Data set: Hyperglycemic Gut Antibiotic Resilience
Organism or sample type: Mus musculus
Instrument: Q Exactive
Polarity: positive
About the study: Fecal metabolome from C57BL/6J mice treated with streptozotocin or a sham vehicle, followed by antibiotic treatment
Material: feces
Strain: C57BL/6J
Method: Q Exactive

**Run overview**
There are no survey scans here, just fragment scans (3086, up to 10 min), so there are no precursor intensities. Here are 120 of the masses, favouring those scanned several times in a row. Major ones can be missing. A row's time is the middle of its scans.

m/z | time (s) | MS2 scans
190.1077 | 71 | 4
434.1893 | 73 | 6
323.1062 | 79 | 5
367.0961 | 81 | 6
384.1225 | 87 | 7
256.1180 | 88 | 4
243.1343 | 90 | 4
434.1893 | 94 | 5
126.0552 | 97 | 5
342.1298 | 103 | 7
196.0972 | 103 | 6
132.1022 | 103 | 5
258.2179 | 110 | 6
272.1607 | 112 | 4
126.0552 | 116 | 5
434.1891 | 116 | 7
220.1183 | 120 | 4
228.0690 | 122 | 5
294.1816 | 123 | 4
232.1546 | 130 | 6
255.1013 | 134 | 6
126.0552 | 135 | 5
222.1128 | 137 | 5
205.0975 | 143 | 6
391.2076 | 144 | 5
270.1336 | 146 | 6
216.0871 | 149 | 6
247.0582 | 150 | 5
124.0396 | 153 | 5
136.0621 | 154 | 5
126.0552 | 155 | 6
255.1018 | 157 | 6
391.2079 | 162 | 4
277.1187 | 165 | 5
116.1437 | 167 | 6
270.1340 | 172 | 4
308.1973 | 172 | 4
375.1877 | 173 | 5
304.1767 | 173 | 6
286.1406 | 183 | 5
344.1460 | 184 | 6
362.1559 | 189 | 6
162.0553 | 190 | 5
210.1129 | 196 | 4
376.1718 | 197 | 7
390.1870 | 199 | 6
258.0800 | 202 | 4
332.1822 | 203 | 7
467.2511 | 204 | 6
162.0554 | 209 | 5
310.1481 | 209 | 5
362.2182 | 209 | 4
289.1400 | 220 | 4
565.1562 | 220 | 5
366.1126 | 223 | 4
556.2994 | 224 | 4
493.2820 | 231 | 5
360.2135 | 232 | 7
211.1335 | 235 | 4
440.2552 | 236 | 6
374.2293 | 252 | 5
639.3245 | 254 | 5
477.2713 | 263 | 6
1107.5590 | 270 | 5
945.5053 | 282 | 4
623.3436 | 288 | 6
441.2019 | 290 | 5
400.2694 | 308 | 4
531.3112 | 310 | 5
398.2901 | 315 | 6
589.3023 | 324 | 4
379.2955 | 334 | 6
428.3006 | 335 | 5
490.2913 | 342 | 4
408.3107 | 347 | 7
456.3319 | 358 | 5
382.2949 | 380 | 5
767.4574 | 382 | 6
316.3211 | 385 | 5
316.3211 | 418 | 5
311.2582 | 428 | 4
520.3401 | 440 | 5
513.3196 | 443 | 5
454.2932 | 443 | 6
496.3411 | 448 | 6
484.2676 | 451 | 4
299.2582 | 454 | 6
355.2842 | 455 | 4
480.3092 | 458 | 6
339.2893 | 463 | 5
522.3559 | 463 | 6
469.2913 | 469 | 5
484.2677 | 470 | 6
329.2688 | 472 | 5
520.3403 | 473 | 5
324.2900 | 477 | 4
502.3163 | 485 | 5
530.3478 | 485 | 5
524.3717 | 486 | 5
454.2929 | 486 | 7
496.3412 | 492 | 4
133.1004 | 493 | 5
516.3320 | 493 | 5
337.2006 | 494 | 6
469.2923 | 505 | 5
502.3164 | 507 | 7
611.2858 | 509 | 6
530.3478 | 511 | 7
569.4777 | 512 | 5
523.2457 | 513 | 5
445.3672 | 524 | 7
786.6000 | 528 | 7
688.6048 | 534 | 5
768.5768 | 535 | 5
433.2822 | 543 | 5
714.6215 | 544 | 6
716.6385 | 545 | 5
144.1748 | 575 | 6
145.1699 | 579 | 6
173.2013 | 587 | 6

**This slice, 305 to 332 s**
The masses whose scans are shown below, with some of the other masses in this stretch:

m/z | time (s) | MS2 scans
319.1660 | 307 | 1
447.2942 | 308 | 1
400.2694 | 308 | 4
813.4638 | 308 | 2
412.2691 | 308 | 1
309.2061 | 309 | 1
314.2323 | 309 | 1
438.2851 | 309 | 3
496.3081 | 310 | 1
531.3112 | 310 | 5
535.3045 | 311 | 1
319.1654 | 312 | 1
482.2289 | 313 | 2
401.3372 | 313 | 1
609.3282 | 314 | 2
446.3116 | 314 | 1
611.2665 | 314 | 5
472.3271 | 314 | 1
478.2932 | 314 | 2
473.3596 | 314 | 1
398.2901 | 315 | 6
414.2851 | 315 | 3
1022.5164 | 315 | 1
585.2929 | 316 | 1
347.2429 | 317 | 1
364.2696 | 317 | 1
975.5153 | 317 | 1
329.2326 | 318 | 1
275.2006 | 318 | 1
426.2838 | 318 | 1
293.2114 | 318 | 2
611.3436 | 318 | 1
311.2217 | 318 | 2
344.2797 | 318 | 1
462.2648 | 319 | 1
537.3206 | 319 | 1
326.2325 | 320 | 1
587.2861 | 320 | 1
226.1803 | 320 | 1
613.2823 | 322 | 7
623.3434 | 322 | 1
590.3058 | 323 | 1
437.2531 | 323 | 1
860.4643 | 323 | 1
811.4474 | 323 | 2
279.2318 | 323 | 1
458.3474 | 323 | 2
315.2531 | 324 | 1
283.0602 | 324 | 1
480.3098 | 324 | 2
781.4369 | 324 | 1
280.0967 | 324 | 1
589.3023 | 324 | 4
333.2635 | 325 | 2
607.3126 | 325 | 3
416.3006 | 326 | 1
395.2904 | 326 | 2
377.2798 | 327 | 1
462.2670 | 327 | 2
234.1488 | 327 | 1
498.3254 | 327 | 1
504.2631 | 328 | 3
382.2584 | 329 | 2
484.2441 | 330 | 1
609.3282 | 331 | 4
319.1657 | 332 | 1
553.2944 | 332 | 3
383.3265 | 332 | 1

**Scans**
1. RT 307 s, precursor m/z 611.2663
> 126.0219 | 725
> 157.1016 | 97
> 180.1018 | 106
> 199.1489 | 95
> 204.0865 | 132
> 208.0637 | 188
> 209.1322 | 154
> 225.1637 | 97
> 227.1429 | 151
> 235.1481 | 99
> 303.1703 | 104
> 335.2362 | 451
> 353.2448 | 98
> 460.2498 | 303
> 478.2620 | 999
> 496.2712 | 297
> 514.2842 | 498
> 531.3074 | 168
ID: Ion C26H47N2O10S2+, likely [M+NH4]+ of C26H43NO10S2; structure open. Confidence 0.84.
Possible structures for C26H43NO10S2 [M+NH4]+ (probability): 6% CC(CCC(=O)NCCS(=O)(=O)O)C1CCC2C3C(=O)CC4CC(OS(=O)(=O)O)CCC4(C)C3CC(O)C12C (in silico); 4% CC(CCC(=O)NCCS(=O)(=O)O)C1CCC2C3C(OS(=O)(=O)O)CC4CC(=O)CCC4(C)C3CC(O)C12C (in silico); 90% none of these
Peak assignments: 126.0219 = C2H8NO3S+; 157.1016 = C12H13+; 180.1018 = C10H14NO2+; 199.1489 = C15H19+; 208.0637 = C7H14NO4S+; 225.1637 = C17H21+; 227.1429 = C16H19O+; 303.1703 = C17H23N2O3+; 353.2448 = C19H33N2O4+; 460.2498 = C23H40O7S+•; 514.2842 = C26H44NO7S+ (loss of H3NO3S)

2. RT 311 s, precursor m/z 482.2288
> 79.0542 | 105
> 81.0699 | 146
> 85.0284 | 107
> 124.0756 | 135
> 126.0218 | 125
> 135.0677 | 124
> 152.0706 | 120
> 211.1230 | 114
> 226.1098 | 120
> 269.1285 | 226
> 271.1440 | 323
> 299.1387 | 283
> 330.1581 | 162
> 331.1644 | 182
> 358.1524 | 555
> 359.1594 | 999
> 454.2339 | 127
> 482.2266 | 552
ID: Losses from the precursor: CO to 454.2339. Formula candidates: C26H32N3O6+, score 0.53. The first would be C26H31N3O6 as [M+H]+. Assuming C26H32N3O6+: assigned ions: 454.2339 C25H32N3O5+, 359.1594 C19H23N2O5+, 331.1644 C18H23N2O4+, 299.1387 C17H19N2O3+, 271.1440 C16H19N2O2+, 269.1285 C16H17N2O2+, 211.1230 C14H15N2+, 152.0706 C8H10NO2+, 124.0756 C7H10NO+, 85.0284 C4H5O2+, 81.0699 C6H9+, 79.0542 C6H7+.

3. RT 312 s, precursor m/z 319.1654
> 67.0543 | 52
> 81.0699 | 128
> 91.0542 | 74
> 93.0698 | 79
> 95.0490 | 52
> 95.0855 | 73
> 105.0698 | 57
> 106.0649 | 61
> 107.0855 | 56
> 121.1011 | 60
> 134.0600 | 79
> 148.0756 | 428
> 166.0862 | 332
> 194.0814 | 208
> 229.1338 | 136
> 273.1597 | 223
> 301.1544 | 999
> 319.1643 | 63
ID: Ion C17H23N2O4+, likely [M+H]+ of C17H22N2O4; structure open. A better scan would help confirm this. Confidence 0.83.
Peak assignments: 67.0543 = C5H7+; 81.0699 = C6H9+; 91.0542 = C7H7+; 93.0698 = C7H9+; 95.0490 = C6H7O+; 95.0855 = C7H11+; 105.0698 = C8H9+; 106.0649 = C7H8N+; 107.0855 = C8H11+; 121.1011 = C9H13+ (loss of C8H10N2O4); 134.0600 = C8H8NO+ (loss of C9H15NO3); 148.0756 = C9H10NO+ (loss of C8H13NO3); 166.0862 = C9H12NO2+ (loss of C8H11NO2); 194.0814 = C10H12NO3+ (loss of C7H11NO); 229.1338 = C14H17N2O+ (loss of C3H6O3); 273.1597 = C16H21N2O2+ (loss of CH2O2); 301.1544 = C17H21N2O3+ (loss of H2O); 319.1643 = C17H23N2O4+ (precursor)

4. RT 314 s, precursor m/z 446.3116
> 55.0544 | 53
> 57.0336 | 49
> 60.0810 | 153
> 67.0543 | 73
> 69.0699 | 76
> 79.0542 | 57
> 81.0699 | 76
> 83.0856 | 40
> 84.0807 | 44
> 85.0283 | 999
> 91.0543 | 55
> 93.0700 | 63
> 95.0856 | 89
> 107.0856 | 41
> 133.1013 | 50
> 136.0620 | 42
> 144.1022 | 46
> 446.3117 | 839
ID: A weak lead: CAR 16:1;O3, C23H43NO7, [M+H]+. Confidence 0.83.
Peak assignments: 55.0544 = C4H7+; 57.0336 = C3H5O+; 60.0810 = C3H10N+; 67.0543 = C5H7+; 69.0699 = C5H9+; 79.0542 = C6H7+; 81.0699 = C6H9+; 83.0856 = C6H11+; 84.0807 = C5H10N+; 85.0283 = C4H5O2+; 91.0543 = C7H7+; 93.0700 = C7H9+; 95.0856 = C7H11+; 107.0856 = C8H11+; 133.1013 = C10H13+; 144.1022 = C7H14NO2+; 446.3117 = C23H44NO7+ (precursor)

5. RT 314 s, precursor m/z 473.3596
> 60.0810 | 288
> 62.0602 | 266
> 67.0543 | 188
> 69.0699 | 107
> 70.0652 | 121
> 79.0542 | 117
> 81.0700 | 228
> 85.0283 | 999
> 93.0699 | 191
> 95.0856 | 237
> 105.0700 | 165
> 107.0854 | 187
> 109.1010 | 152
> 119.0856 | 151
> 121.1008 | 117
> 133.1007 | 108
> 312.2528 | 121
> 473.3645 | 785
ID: Low-mass fragments fit 133.1007 C10H13+, 121.1008 C9H13+, 119.0856 C9H11+, 109.1010 C8H13+, 107.0854 C8H11+, 105.0700 C8H9+, 95.0856 C7H11+, 93.0699 C7H9+, 85.0283 C4H5O2+, 81.0700 C6H9+, 79.0542 C6H7+, 70.0652 C4H8N+, 69.0699 C5H9+, 67.0543 C5H7+, 62.0602 C2H8NO+, 60.0810 C3H10N+. Formula candidates: C25H49N2O6+, score 0.35.

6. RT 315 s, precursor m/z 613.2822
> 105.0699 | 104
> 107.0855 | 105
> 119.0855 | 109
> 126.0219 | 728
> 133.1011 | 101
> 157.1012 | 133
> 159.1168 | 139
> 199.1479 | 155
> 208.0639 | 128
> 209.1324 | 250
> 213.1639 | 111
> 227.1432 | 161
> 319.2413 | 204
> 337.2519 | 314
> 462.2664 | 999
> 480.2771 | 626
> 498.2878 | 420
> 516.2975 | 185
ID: Composition C26H49N2O10S2+; not identified further. Confidence 0.97.
Peak assignments: 105.0699 = C8H9+; 107.0855 = C8H11+; 119.0855 = C9H11+; 126.0219 = C2H8NO3S+; 133.1011 = C10H13+; 157.1012 = C12H13+; 159.1168 = C12H15+; 199.1479 = C15H19+; 208.0639 = C7H14NO4S+; 213.1639 = C16H21+; 227.1432 = C16H19O+; 516.2975 = C26H46NO7S+ (loss of H3NO3S)

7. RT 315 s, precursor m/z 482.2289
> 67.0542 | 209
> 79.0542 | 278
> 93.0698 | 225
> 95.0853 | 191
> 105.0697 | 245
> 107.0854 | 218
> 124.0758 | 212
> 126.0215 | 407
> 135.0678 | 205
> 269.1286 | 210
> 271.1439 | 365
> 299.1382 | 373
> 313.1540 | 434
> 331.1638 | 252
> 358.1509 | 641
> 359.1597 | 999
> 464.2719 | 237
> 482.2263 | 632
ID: Tentative composition C26H32N3O6+. This ion alone may not settle the call. Confidence 0.63.
Peak assignments: 67.0542 = C5H7+; 79.0542 = C6H7+; 93.0698 = C7H9+; 95.0853 = C7H11+; 105.0697 = C8H9+; 107.0854 = C8H11+; 124.0758 = C7H10NO+; 135.0678 = C8H9NO+•; 269.1286 = C16H17N2O2+; 271.1439 = C16H19N2O2+; 299.1382 = C17H19N2O3+ (loss of C9H13NO3); 313.1540 = C18H21N2O3+ (loss of C8H11NO3); 358.1509 = C19H22N2O5+•; 359.1597 = C19H23N2O5+ (loss of C7H9NO); 482.2263 = C26H32N3O6+ (precursor)

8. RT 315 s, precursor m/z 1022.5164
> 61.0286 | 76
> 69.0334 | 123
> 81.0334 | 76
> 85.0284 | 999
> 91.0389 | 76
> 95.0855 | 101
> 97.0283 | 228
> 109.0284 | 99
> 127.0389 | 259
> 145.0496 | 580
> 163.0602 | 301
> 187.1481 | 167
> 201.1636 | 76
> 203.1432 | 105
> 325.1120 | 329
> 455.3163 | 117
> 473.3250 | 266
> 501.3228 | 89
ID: Ion C48H80NO22+, likely [M+NH4]+ of C48H76O22; structure open. Confidence 0.98.
Peak assignments: 61.0286 = C2H5O2+; 69.0334 = C4H5O+; 81.0334 = C5H5O+; 85.0284 = C4H5O2+; 91.0389 = C3H7O3+; 95.0855 = C7H11+; 97.0283 = C5H5O2+; 109.0284 = C6H5O2+; 127.0389 = C6H7O3+; 145.0496 = C6H9O4+; 163.0602 = C6H11O5+; 187.1481 = C14H19+; 201.1636 = C15H21+; 203.1432 = C14H19O+; 325.1120 = C12H21O10+; 455.3163 = C29H43O4+; 473.3250 = C29H45O5+; 501.3228 = C30H45O6+

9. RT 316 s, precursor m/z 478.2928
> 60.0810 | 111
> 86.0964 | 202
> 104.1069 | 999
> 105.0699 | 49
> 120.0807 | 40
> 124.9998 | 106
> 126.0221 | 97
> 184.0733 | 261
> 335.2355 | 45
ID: Ion C23H45NO7P+, likely [M+H]+ of C23H44NO7P; structure open. Confidence 0.82.
Peak assignments: 60.0810 = C3H10N+; 86.0964 = C5H12N+; 104.1069 = C5H14NO+; 105.0699 = C8H9+; 120.0807 = C8H10N+; 124.9998 = C2H6O4P+; 184.0733 = C5H15NO4P+; 335.2355 = C17H36O4P+ (loss of C6H9NO3)

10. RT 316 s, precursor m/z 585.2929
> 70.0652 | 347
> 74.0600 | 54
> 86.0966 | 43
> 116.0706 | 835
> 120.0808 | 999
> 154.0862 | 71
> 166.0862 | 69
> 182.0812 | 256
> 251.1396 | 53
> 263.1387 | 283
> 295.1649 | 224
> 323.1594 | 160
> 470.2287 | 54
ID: Ion C30H41N4O8+, likely [M+H]+ of C30H40N4O8; structure open. Confidence 0.89. Class: Carboxylic acids and derivatives.
Peak assignments: 70.0652 = C4H8N+; 74.0600 = C3H8NO+; 86.0966 = C5H12N+; 116.0706 = C5H10NO2+; 120.0808 = C8H10N+; 154.0862 = C8H12NO2+; 166.0862 = C9H12NO2+; 182.0812 = C9H12NO3+; 251.1396 = C13H19N2O3+; 263.1387 = C14H19N2O3+; 295.1649 = C15H23N2O4+; 323.1594 = C16H23N2O5+; 470.2287 = C25H32N3O6+ (loss of C5H9NO2)

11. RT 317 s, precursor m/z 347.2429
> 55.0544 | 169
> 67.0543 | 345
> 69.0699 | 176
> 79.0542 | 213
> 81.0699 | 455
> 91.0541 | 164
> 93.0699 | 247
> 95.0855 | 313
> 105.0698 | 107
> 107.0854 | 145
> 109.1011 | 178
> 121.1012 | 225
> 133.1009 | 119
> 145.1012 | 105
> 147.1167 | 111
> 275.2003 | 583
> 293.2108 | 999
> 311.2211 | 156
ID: Ion C18H35O6+, likely [M+H]+ of C18H34O6; structure open. Confidence 0.98. Class: Fatty Acyls.
Peak assignments: 55.0544 = C4H7+; 67.0543 = C5H7+; 69.0699 = C5H9+; 79.0542 = C6H7+; 81.0699 = C6H9+; 91.0541 = C7H7+; 93.0699 = C7H9+; 95.0855 = C7H11+; 105.0698 = C8H9+; 107.0854 = C8H11+; 109.1011 = C8H13+; 121.1012 = C9H13+; 133.1009 = C10H13+; 145.1012 = C11H13+; 147.1167 = C11H15+; 275.2003 = C18H27O2+; 293.2108 = C18H29O3+ (loss of 3 H2O); 311.2211 = C18H31O4+ (loss of 2 H2O)

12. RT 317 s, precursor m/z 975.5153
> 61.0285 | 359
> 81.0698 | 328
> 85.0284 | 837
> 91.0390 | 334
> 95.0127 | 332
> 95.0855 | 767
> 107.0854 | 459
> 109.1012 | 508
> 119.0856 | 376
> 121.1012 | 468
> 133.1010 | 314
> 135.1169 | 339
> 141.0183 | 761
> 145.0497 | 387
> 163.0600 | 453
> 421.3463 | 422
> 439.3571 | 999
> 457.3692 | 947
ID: Low-mass fragments fit 145.0497 C6H9O4+, 141.0183 C6H5O4+, 135.1169 C10H15+, 133.1010 C10H13+, 121.1012 C9H13+, 119.0856 C9H11+, 109.1012 C8H13+, 107.0854 C8H11+, 95.0855 C7H11+, 95.0127 C5H3O2+, 91.0390 C3H7O3+, 85.0284 C4H5O2+, 81.0698 C6H9+, 61.0285 C2H5O2+.

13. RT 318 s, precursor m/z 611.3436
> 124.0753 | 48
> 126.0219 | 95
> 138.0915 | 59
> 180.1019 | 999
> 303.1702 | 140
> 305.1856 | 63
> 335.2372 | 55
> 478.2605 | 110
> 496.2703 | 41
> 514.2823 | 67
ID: Tentative composition C33H47N4O7+. This ion alone may not settle the call. Confidence 0.65.
Peak assignments: 124.0753 = C7H10NO+; 138.0915 = C8H12NO+; 180.1019 = C10H14NO2+; 303.1702 = C17H23N2O3+; 305.1856 = C17H25N2O3+; 335.2372 = C24H31O+; 478.2605 = C29H36NO5+ (loss of C4H11N3O2); 496.2703 = C29H38NO6+ (loss of C4H9N3O)

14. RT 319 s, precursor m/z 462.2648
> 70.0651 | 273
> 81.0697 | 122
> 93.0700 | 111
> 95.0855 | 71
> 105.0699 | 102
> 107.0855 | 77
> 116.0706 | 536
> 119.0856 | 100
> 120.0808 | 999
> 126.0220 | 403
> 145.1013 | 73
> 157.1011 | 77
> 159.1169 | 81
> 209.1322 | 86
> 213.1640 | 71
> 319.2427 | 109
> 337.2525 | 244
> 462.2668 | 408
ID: Low-mass fragments fit 159.1169 C12H15+, 157.1011 C12H13+, 145.1013 C11H13+, 120.0808 C8H10N+, 119.0856 C9H11+, 116.0706 C5H10NO2+, 107.0855 C8H11+, 105.0699 C8H9+, 95.0855 C7H11+, 93.0700 C7H9+, 81.0697 C6H9+, 70.0651 C4H8N+.

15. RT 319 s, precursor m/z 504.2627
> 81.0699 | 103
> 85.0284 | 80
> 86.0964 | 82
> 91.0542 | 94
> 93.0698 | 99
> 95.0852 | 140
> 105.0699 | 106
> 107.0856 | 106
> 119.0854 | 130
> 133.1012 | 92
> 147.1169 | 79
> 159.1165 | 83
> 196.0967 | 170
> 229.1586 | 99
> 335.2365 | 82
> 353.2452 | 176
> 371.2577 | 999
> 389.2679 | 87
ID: Composition C24H42NO8S+; not identified further. Some main peaks are unassigned, so the spectrum may be mixed.

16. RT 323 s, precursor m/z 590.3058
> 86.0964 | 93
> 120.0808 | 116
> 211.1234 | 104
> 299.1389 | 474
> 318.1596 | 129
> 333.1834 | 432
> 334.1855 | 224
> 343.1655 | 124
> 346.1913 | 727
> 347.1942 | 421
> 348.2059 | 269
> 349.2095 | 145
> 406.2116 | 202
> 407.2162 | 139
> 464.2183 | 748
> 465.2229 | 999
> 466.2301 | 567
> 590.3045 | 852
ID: Composition C33H41N4O6+; not identified further. What was isolated is the M+1 isotope of that ion. Confidence 0.94.

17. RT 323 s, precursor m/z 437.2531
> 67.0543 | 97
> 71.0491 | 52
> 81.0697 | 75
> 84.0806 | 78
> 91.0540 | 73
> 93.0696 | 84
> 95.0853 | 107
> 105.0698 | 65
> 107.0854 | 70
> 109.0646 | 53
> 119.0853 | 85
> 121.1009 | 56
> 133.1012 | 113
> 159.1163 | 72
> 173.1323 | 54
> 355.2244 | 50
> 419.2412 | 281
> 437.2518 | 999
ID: Precursor ion composition C24H37O7+; no structure assigned.
Peak assignments: 67.0543 = C5H7+; 71.0491 = C4H7O+; 81.0697 = C6H9+; 91.0540 = C7H7+; 93.0696 = C7H9+; 95.0853 = C7H11+; 105.0698 = C8H9+; 107.0854 = C8H11+; 109.0646 = C7H9O+; 119.0853 = C9H11+; 121.1009 = C9H13+; 133.1012 = C10H13+; 159.1163 = C12H15+; 173.1323 = C13H17+; 419.2412 = C24H35O6+ (loss of H2O); 437.2518 = C24H37O7+ (precursor)

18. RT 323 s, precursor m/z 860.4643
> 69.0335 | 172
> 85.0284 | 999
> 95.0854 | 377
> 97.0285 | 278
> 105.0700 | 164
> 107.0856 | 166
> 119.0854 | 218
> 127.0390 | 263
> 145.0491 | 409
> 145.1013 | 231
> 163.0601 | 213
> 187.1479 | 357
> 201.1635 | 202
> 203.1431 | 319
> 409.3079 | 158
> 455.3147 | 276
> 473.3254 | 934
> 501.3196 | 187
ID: Ion C42H70NO17+, likely [M+NH4]+ of C42H66O17; structure open. Confidence 0.97.
Peak assignments: 69.0335 = C4H5O+; 85.0284 = C4H5O2+; 95.0854 = C7H11+; 97.0285 = C5H5O2+; 105.0700 = C8H9+; 107.0856 = C8H11+; 119.0854 = C9H11+; 127.0390 = C6H7O3+; 145.0491 = C6H9O4+; 145.1013 = C11H13+; 163.0601 = C6H11O5+; 187.1479 = C14H19+; 201.1635 = C15H21+; 203.1431 = C14H19O+; 455.3147 = C29H43O4+; 473.3254 = C29H45O5+; 501.3196 = C30H45O6+

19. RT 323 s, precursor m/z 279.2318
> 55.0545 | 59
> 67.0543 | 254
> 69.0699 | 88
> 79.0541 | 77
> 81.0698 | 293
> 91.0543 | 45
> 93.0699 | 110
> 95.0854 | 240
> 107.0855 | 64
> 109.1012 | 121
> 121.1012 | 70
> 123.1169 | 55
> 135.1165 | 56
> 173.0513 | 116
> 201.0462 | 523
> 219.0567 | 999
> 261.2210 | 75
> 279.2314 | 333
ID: Composition C18H31O2+; not identified further.

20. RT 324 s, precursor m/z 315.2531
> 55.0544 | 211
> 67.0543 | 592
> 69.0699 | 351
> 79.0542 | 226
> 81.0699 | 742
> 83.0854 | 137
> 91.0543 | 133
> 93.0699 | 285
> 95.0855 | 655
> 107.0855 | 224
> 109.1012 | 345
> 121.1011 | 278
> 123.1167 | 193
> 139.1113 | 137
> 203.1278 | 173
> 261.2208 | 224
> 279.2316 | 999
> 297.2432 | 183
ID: A weak lead: FA 18:1;O2, C18H34O4, [M+H]+. Confidence 0.55.
Peak assignments: 55.0544 = C4H7+; 67.0543 = C5H7+; 69.0699 = C5H9+; 79.0542 = C6H7+; 81.0699 = C6H9+; 83.0854 = C6H11+; 91.0543 = C7H7+; 93.0699 = C7H9+; 95.0855 = C7H11+; 107.0855 = C8H11+; 109.1012 = C8H13+; 121.1011 = C9H13+; 123.1167 = C9H15+ (loss of C9H20O4); 139.1113 = C9H15O+ (loss of C9H20O3); 203.1278 = C10H19O4+ (loss of C8H16); 261.2208 = C18H29O+ (loss of 3 H2O); 279.2316 = C18H31O2+ (loss of 2 H2O); 297.2432 = C18H33O3+ (loss of H2O)

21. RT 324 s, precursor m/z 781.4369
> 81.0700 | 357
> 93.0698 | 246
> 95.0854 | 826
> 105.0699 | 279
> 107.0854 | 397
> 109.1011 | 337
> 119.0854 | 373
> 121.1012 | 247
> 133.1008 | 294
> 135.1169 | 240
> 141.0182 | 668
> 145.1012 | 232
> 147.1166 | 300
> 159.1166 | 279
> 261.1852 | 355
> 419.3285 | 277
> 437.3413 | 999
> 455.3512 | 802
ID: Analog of Cauloside C (CC1(C)CCC2(C(=O)O)CCC3(C)C(=CCC4C5(C)CCC(OC6OCC(O)C(O)C6OC6OC(CO)C(O)C(O)C6O)C(C)(CO)C5CCC43C)C2C1); mass difference +13.9793, +O -H2. Formula C41H64O14, [M+H]+. The scaffold is a hypothesis.
Peak assignments: 81.0700 = C6H9+; 93.0698 = C7H9+; 95.0854 = C7H11+; 105.0699 = C8H9+; 107.0854 = C8H11+; 109.1011 = C8H13+; 119.0854 = C9H11+; 121.1012 = C9H13+; 133.1008 = C10H13+; 135.1169 = C10H15+; 141.0182 = C6H5O4+; 145.1012 = C11H13+; 147.1166 = C11H15+; 159.1166 = C12H15+; 437.3413 = C30H45O2+; 455.3512 = C30H47O3+

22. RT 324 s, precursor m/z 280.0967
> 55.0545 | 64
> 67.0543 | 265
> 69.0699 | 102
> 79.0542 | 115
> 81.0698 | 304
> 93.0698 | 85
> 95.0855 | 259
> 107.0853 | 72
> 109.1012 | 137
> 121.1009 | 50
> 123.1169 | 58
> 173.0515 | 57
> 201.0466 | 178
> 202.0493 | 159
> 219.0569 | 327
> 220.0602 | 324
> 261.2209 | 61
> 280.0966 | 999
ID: Losses from the precursor: C6H6 to 202.0493. Low-mass fragments fit 95.0855 C7H11+, 93.0698 C7H9+, 81.0698 C6H9+, 79.0542 C6H7+, 69.0699 C5H9+, 67.0543 C5H7+, 55.0545 C4H7+.

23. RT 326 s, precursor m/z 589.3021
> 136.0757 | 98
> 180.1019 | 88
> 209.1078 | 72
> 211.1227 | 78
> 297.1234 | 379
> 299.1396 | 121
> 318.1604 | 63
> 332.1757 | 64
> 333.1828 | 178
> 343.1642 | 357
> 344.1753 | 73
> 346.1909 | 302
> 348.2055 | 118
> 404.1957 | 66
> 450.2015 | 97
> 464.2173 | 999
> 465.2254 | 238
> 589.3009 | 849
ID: Ion C33H41N4O6+, likely [M+H]+ of C33H40N4O6; structure open. Confidence 0.90.
Possible structures for C33H40N4O6 [M+H]+ (probability): 12% CC=C1C(=Cc2[nH]c(C=C3N=C(CC4NC(=O)C(CC)=C4C)C(C)=C3CCC(=O)O)c(CCC(=O)O)c2C)NC(=O)C1C (in silico); 88% none of these
Peak assignments: 136.0757 = C8H10NO+; 180.1019 = C10H14NO2+; 209.1078 = C14H13N2+; 211.1227 = C14H15N2+; 297.1234 = C17H17N2O3+; 299.1396 = C17H19N2O3+; 318.1604 = C20H20N3O+; 332.1757 = C21H22N3O+; 333.1828 = C21H23N3O+•; 343.1642 = C19H23N2O4+; 344.1753 = C22H22N3O+; 346.1909 = C22H24N3O+; 348.2055 = C19H28N2O4+•; 404.1957 = C24H26N3O3+ (loss of C9H15NO3); 450.2015 = C25H28N3O5+ (loss of C8H13NO); 464.2173 = C26H30N3O5+ (loss of C7H11NO); 589.3009 = C33H41N4O6+ (precursor)

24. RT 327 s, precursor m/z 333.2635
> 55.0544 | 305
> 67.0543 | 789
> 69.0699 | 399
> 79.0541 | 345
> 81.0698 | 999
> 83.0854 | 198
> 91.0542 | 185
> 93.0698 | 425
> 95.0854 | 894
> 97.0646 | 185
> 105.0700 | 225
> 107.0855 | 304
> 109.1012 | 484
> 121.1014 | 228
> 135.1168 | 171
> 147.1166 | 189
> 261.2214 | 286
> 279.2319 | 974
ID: Ion C18H37O5+, likely [M+H]+ of C18H36O5; structure open. Confidence 0.97.
Possible structures for C18H36O5 [M+H]+ (probability): 5% CCCCCC(O)C(O)CC(O)CCCCCCCCC(=O)O (in silico); 4% 9,10,13-trihydroxystearic acid, CCCCCC(O)CCC(O)C(O)CCCCCCCC(=O)O; 3% 9,12,13-trihydroxyoctadecanoic acid, CCCCCC(O)C(O)CCC(O)CCCCCCCC(=O)O (in silico); 88% none of these
Peak assignments: 55.0544 = C4H7+; 67.0543 = C5H7+; 69.0699 = C5H9+; 79.0541 = C6H7+; 81.0698 = C6H9+; 83.0854 = C6H11+; 91.0542 = C7H7+; 93.0698 = C7H9+; 95.0854 = C7H11+; 97.0646 = C6H9O+; 105.0700 = C8H9+; 107.0855 = C8H11+; 109.1012 = C8H13+; 121.1014 = C9H13+; 135.1168 = C10H15+; 147.1166 = C11H15+; 261.2214 = C18H29O+; 279.2319 = C18H31O2+ (loss of 3 H2O)

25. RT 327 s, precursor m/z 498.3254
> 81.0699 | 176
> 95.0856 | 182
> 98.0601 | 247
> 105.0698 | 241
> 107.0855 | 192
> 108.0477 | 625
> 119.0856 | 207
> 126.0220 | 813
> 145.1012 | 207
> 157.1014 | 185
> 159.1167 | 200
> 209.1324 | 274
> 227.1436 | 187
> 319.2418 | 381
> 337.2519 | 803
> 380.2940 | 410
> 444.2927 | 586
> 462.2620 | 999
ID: Tentative composition C27H48NO5S+. Confidence 0.89. Class: Steroids and steroid derivatives.
Peak assignments: 81.0699 = C6H9+; 95.0856 = C7H11+; 98.0601 = C5H8NO+; 105.0698 = C8H9+; 107.0855 = C8H11+; 108.0477 = C3H10NOS+; 119.0856 = C9H11+; 126.0220 = C2H8NO3S+; 145.1012 = C11H13+; 157.1014 = C12H13+; 159.1167 = C12H15+; 209.1324 = C16H17+; 227.1436 = C16H19O+; 319.2418 = C24H31+; 337.2519 = C24H33O+; 380.2940 = C26H38NO+; 444.2927 = C27H42NO2S+ (loss of 3 H2O)

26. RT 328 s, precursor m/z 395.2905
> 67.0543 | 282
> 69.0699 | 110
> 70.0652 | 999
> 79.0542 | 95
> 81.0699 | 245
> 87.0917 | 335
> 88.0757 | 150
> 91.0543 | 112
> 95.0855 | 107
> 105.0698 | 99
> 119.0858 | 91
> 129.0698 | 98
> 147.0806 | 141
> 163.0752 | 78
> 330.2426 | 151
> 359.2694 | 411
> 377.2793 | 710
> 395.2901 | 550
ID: Composition C22H39N2O4+; not identified further. Confidence 0.97.
Peak assignments: 67.0543 = C5H7+; 69.0699 = C5H9+; 70.0652 = C4H8N+; 79.0542 = C6H7+; 81.0699 = C6H9+; 87.0917 = C4H11N2+; 88.0757 = C4H10NO+; 91.0543 = C7H7+; 95.0855 = C7H11+; 105.0698 = C8H9+; 119.0858 = C9H11+; 129.0698 = C10H9+; 147.0806 = C10H11O+; 163.0752 = C10H11O2+; 330.2426 = C21H32NO2+; 359.2694 = C22H35N2O2+ (loss of 2 H2O); 377.2793 = C22H37N2O3+ (loss of H2O); 395.2901 = C22H39N2O4+ (precursor)

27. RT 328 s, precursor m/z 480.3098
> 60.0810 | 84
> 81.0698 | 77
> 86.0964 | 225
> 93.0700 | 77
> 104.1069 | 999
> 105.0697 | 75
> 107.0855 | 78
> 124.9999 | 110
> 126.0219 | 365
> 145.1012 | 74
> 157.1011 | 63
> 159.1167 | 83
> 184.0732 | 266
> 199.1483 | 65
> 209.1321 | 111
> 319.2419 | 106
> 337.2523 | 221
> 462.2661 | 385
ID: A weak lead: LPC 15:1, C23H46NO7P, [M+H]+. Confidence 0.78.
Peak assignments: 60.0810 = C3H10N+; 81.0698 = C6H9+; 86.0964 = C5H12N+; 93.0700 = C7H9+; 104.1069 = C5H14NO+; 105.0697 = C8H9+; 107.0855 = C8H11+; 124.9999 = C2H6O4P+; 145.1012 = C11H13+; 157.1011 = C12H13+; 159.1167 = C12H15+; 184.0732 = C5H15NO4P+; 199.1483 = C15H19+; 209.1321 = C16H17+

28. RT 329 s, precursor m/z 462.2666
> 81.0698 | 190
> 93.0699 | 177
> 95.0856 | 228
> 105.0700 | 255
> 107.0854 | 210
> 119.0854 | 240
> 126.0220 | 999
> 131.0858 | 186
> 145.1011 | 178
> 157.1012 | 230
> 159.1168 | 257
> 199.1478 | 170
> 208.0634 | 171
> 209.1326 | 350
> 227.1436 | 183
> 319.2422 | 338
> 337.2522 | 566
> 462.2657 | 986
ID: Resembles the [M+H-2H2O]+ spectrum of (((7a,12b)-7,12-dihydroxy-24-oxocholan-24-yl)amino)ethanesulfonic acid (CC(CCC(=O)NCCS(=O)(=O)O)C1CCC2C3C(O)CC4CCCCC4(C)C3CC(O)C12C, m/z 464.2829); the precursor differs by -H2. Ion formula C26H40NO4S+. The link is tentative.
Peak assignments: 81.0698 = C6H9+; 93.0699 = C7H9+; 95.0856 = C7H11+; 105.0700 = C8H9+; 107.0854 = C8H11+; 119.0854 = C9H11+; 126.0220 = C2H8NO3S+; 131.0858 = C10H11+; 145.1011 = C11H13+; 157.1012 = C12H13+; 159.1168 = C12H15+; 199.1478 = C15H19+; 208.0634 = C7H14NO4S+; 209.1326 = C16H17+; 227.1436 = C16H19O+; 319.2422 = C24H31+; 337.2522 = C24H33O+ (loss of C2H7NO3S); 462.2657 = C26H40NO4S+ (precursor)

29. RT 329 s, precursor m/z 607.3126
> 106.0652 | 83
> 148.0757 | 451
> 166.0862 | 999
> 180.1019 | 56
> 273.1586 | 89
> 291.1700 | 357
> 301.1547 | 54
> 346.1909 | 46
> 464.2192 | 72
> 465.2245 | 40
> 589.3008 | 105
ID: Ion C33H43N4O7+, likely [M+H]+ of C33H42N4O7; structure open. Confidence 0.94. Class: Tetrapyrroles and derivatives.
Peak assignments: 106.0652 = C7H8N+; 148.0757 = C9H10NO+; 166.0862 = C9H12NO2+; 180.1019 = C10H14NO2+; 273.1586 = C16H21N2O2+; 291.1700 = C16H23N2O3+; 301.1547 = C17H21N2O3+; 346.1909 = C22H24N3O+; 589.3008 = C33H41N4O6+ (loss of H2O)

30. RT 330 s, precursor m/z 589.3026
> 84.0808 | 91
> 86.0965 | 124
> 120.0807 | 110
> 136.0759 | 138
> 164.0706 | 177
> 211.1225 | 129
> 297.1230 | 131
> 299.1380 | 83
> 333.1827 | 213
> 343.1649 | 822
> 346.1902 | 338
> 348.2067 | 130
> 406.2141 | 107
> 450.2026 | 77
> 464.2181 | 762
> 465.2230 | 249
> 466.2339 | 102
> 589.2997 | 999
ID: Ion C33H41N4O6+, likely [M+H]+ of C33H40N4O6; structure open. Confidence 0.91.
Possible structures for C33H40N4O6 [M+H]+ (probability): 12% CC=C1C(=Cc2[nH]c(C=C3N=C(CC4NC(=O)C(CC)=C4C)C(C)=C3CCC(=O)O)c(CCC(=O)O)c2C)NC(=O)C1C (in silico); 88% none of these
Peak assignments: 84.0808 = C5H10N+; 86.0965 = C5H12N+; 120.0807 = C8H10N+; 136.0759 = C8H10NO+; 164.0706 = C9H10NO2+; 211.1225 = C14H15N2+; 297.1230 = C17H17N2O3+; 299.1380 = C17H19N2O3+; 333.1827 = C21H23N3O+•; 343.1649 = C19H23N2O4+; 346.1902 = C22H24N3O+; 348.2067 = C22H26N3O+; 450.2026 = C25H28N3O5+ (loss of C8H13NO); 464.2181 = C26H30N3O5+ (loss of C7H11NO); 466.2339 = C26H32N3O5+ (loss of C7H9NO); 589.2997 = C33H41N4O6+ (precursor)

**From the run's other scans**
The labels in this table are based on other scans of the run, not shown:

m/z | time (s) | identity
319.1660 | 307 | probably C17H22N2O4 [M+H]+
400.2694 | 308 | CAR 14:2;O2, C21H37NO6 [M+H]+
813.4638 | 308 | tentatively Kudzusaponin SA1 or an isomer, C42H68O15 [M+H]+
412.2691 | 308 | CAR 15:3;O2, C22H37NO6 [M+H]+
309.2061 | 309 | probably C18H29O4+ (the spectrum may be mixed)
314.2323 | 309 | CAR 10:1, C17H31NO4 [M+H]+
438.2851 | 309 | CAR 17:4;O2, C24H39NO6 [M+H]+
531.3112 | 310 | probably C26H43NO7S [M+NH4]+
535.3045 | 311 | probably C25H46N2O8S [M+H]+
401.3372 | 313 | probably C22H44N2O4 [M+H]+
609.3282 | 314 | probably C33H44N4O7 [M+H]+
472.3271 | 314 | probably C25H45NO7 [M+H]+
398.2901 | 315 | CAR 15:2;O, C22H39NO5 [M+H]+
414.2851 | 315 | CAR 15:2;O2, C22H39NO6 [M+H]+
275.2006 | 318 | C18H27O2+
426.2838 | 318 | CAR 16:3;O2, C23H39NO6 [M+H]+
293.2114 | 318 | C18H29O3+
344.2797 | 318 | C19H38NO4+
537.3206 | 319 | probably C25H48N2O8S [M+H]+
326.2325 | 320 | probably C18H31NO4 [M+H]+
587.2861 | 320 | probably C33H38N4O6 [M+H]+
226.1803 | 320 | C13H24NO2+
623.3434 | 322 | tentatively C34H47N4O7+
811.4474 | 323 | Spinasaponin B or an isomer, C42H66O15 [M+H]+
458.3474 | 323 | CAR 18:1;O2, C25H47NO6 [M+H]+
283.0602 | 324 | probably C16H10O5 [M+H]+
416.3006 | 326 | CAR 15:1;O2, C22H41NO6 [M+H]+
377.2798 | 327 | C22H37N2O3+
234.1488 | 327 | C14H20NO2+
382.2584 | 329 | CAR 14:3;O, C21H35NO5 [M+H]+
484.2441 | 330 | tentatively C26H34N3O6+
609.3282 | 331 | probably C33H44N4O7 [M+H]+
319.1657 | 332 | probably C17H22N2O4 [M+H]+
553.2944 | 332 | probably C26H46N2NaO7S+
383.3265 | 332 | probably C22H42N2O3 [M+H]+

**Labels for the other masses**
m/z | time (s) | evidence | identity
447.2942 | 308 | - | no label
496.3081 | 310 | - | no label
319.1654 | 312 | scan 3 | probably C17H22N2O4 [M+H]+
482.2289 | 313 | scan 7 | tentatively C26H32N3O6+
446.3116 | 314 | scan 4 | tentatively CAR 16:1;O3, C23H43NO7 [M+H]+
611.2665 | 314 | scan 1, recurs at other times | probably C26H43NO10S2 [M+NH4]+ (perhaps background, or a peak's tail)
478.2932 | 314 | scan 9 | probably C23H44NO7P [M+H]+
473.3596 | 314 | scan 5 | no label
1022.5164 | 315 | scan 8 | probably C48H76O22 [M+NH4]+
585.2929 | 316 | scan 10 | probably C30H40N4O8 [M+H]+
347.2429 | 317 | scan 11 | probably C18H34O6 [M+H]+
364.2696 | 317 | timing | probably [M+NH4]+ of the molecule that gives 347.2429 (C18H34O6)
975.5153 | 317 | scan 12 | no label
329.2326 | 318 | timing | probably [M+H-H2O]+ of the molecule that gives 347.2429 (C18H34O6)
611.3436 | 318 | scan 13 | tentatively C33H47N4O7+
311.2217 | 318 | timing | probably [M+H-2H2O]+ of the molecule that gives 347.2429 (C18H34O6)
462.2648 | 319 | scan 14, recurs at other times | no label (perhaps background, or a peak's tail)
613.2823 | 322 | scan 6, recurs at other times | C26H49N2O10S2+ (perhaps background, or a peak's tail)
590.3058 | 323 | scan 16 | perhaps an isotope peak of C33H41N4O6+
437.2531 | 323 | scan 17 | C24H37O7+
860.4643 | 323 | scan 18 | probably C42H66O17 [M+NH4]+
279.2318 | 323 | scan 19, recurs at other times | probably C18H31O2+ (perhaps background, or a peak's tail)
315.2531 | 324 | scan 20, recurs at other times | tentatively FA 18:1;O2, C18H34O4 [M+H]+ (perhaps background, or a peak's tail)
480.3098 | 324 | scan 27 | tentatively LPC 15:1, C23H46NO7P [M+H]+
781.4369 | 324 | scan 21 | probably C41H64O14 [M+H]+
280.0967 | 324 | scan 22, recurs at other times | no label (perhaps background, or a peak's tail)
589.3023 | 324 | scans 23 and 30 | probably C33H40N4O6 [M+H]+
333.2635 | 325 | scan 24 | probably C18H36O5 [M+H]+
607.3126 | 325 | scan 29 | probably C33H42N4O7 [M+H]+
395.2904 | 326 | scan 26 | C22H39N2O4+
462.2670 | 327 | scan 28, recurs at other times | C26H40NO4S+ (perhaps background, or a peak's tail)
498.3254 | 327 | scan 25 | tentatively C27H48NO5S+
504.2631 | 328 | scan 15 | probably C24H42NO8S+ (the spectrum may be mixed)

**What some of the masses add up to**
- At 317 s, 4 masses probably come from one molecule, C18H34O6: 347.2429 [M+H]+, 364.2696 [M+NH4]+, 329.2326 [M+H-H2O]+ and 311.2217 [M+H-2H2O]+.